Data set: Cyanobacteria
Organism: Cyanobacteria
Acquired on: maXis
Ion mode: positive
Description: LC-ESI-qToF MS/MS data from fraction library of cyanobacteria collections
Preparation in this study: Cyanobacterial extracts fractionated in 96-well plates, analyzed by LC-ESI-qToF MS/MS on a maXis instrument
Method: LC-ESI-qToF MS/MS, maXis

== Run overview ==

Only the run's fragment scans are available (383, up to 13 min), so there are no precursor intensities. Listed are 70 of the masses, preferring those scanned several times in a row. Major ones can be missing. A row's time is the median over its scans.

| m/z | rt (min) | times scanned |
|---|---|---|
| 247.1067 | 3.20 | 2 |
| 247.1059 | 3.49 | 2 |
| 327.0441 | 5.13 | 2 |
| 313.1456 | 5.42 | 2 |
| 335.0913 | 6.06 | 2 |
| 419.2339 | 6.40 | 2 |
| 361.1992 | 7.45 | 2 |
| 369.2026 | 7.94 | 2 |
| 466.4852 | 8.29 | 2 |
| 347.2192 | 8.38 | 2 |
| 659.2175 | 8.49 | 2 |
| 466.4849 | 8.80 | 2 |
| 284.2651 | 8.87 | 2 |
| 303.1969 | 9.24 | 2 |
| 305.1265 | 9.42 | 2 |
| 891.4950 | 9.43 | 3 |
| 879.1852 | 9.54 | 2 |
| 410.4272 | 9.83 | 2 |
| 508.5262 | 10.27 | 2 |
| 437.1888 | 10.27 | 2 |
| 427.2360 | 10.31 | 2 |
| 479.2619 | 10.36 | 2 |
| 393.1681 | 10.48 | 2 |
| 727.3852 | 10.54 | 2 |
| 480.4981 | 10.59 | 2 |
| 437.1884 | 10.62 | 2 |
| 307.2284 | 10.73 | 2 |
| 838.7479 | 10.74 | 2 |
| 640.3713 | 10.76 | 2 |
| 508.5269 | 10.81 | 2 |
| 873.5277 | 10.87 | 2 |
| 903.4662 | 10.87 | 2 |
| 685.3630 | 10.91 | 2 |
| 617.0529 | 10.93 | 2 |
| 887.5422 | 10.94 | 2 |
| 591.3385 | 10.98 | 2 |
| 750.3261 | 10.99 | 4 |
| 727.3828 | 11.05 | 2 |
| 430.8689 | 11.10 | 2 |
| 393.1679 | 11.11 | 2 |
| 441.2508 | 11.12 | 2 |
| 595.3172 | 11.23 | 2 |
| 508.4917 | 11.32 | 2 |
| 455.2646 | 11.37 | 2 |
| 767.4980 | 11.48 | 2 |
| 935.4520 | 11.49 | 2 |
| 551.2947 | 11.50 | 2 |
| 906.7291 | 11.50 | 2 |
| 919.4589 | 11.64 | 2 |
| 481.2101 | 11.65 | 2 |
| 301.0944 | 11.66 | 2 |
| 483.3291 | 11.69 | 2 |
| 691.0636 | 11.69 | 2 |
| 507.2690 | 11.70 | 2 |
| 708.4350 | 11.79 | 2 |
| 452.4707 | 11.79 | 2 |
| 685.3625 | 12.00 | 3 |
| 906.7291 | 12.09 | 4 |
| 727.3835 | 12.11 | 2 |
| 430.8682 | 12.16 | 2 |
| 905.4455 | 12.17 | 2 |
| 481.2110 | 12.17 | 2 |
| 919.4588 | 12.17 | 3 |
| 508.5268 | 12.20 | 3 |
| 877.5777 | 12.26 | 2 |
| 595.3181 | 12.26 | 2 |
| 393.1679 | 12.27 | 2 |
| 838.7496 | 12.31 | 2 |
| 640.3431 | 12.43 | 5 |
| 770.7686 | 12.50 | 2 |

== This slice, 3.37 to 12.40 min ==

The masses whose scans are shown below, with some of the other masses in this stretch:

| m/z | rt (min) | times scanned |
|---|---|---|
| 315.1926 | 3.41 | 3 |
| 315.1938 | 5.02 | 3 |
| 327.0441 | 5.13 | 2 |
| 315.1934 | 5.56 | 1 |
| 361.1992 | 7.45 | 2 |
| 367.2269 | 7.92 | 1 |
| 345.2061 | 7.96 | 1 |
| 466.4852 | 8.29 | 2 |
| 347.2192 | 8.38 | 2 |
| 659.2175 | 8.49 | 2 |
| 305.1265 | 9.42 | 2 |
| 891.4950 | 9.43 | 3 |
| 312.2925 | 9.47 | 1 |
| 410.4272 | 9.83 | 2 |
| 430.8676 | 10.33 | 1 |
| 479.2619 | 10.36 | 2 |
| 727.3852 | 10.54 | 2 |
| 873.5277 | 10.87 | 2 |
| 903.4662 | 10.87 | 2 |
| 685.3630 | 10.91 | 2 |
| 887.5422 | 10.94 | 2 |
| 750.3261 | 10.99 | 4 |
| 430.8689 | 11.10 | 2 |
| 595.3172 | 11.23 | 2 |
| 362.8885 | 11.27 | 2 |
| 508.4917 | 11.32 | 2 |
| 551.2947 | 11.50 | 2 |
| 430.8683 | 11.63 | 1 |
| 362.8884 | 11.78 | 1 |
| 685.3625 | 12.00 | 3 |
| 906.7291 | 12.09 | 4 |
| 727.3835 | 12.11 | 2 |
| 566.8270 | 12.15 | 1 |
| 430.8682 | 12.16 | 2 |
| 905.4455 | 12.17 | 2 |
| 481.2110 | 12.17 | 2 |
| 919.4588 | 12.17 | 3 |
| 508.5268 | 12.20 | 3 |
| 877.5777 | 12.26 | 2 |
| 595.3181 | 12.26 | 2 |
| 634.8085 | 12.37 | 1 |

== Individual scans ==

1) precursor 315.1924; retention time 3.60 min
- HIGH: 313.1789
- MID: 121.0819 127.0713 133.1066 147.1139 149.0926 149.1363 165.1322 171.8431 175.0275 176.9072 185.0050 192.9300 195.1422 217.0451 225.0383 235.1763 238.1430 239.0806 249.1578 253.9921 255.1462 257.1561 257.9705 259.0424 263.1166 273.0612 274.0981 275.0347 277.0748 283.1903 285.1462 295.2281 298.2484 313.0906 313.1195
Tentative composition C18H28NaO3+. This ion alone may not settle the call.

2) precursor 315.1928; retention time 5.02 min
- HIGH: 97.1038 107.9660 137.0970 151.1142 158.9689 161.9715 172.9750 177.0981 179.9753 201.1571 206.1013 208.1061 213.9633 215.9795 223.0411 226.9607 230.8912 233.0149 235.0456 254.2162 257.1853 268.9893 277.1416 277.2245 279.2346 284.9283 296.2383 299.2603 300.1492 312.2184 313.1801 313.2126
Tentative composition C18H28NaO3+. This ion alone may not settle the call.

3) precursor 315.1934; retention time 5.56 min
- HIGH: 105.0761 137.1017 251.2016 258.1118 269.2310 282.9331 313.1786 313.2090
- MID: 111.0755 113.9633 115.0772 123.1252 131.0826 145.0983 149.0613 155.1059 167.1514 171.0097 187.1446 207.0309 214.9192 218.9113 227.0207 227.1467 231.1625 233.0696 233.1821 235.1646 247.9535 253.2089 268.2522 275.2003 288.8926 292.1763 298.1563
Tentative composition C20H27O3+. A better scan would help confirm this.

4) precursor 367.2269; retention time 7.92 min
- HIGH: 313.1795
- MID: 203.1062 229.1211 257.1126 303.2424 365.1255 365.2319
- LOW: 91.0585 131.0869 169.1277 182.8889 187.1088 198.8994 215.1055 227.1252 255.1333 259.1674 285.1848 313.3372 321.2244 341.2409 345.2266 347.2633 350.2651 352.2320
Tentative composition C24H31O3+.

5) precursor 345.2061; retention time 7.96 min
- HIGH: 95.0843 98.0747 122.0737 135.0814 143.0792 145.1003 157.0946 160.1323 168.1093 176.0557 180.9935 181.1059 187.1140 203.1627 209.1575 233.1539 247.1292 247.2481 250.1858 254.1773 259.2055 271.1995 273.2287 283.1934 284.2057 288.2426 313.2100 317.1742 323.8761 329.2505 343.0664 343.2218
Tentative composition C21H29O4+.

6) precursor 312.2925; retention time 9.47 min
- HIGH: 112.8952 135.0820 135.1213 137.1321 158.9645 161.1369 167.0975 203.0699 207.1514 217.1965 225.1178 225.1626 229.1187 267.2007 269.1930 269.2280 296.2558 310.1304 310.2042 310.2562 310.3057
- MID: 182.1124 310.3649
Tentative composition C19H38NO2+. A better scan would help confirm this.

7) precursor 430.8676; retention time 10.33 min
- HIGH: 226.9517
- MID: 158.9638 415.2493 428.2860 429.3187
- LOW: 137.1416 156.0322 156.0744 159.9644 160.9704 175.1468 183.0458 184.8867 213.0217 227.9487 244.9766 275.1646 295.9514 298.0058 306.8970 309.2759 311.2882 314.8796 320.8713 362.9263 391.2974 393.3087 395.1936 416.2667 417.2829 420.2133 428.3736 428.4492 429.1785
Likely inorganic or metal-containing ion. A better scan would help confirm this. Confidence 0.75.

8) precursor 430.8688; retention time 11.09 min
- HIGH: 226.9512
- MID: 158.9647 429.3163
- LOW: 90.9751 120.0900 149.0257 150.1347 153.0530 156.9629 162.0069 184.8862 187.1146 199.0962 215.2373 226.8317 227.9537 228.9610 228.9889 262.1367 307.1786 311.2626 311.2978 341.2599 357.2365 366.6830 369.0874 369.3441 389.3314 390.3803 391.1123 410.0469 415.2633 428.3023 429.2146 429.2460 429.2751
Likely inorganic or metal-containing ion. A better scan would help confirm this. Confidence 0.75.

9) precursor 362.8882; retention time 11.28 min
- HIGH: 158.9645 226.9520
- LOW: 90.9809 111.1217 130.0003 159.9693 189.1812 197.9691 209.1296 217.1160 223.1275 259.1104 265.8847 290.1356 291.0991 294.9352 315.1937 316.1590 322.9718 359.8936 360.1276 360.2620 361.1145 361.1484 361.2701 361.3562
Likely inorganic or metal-containing ion. Confidence 0.80.

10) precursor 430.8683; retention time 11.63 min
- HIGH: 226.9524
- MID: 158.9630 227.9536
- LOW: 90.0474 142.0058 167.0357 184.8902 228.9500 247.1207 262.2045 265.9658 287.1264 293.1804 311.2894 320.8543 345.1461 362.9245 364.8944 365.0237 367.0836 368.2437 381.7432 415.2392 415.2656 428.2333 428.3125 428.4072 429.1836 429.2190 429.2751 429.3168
Likely inorganic or metal-containing ion. A better scan would help confirm this. Confidence 0.73.

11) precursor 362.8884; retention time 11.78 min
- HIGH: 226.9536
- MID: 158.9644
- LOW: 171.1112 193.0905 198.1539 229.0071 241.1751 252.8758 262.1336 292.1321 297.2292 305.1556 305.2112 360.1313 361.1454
Likely inorganic or metal-containing ion. A better scan would help confirm this. Confidence 0.78.

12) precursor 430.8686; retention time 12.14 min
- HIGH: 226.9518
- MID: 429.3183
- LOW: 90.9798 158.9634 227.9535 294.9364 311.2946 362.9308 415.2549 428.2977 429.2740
Likely inorganic or metal-containing ion. Confidence 0.80.

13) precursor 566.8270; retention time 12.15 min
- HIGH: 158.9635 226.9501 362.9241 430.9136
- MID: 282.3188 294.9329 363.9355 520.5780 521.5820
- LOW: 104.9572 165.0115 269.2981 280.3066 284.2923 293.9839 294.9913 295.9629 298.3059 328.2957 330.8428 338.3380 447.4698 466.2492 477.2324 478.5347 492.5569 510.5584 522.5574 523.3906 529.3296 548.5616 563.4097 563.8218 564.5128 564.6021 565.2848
Likely inorganic or metal-containing ion. A better scan would help confirm this. Confidence 0.55.

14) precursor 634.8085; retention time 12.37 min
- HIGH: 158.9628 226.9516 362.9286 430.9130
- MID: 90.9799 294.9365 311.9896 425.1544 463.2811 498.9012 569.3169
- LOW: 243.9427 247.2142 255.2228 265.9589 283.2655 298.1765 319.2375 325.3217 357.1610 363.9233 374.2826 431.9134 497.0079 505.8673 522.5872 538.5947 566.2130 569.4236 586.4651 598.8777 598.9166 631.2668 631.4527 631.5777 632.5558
Likely inorganic or metal-containing ion. A better scan would help confirm this. Confidence 0.74.

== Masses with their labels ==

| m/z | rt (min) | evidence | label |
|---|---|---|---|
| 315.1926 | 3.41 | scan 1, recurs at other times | tentatively C18H28NaO3+ (perhaps background, or a peak's tail) |
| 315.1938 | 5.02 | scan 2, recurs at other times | tentatively C18H28NaO3+ (perhaps background, or a peak's tail) |
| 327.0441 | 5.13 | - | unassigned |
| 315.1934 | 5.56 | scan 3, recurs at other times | tentatively C20H27O3+ (perhaps background, or a peak's tail) |
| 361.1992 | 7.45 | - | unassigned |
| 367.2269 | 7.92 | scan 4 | tentatively C24H31O3+ |
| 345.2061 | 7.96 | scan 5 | tentatively C21H29O4+ |
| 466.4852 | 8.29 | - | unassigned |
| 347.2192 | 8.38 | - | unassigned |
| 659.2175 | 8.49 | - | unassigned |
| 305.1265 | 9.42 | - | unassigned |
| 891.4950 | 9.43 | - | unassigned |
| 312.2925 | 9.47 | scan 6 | tentatively C19H38NO2+ |
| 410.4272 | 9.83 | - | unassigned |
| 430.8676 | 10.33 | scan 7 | probably an inorganic or metal-containing ion |
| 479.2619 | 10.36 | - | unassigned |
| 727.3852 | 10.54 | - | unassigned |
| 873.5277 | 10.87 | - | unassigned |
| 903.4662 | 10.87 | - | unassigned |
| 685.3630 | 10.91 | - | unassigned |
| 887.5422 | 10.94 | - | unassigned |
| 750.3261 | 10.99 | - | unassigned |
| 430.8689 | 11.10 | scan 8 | probably an inorganic or metal-containing ion |
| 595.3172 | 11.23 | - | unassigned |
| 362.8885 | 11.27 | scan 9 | probably an inorganic or metal-containing ion |
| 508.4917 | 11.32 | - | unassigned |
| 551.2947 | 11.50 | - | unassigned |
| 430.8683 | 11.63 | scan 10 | probably an inorganic or metal-containing ion |
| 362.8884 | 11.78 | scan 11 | probably an inorganic or metal-containing ion |
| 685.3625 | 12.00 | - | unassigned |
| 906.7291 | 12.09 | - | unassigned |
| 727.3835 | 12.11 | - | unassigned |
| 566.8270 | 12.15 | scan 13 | probably an inorganic or metal-containing ion |
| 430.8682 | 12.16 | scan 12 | probably an inorganic or metal-containing ion |
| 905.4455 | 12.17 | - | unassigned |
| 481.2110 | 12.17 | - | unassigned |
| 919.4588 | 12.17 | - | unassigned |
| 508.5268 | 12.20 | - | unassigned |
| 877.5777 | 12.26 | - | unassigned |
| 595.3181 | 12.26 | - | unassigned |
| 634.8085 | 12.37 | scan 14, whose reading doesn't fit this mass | unassigned |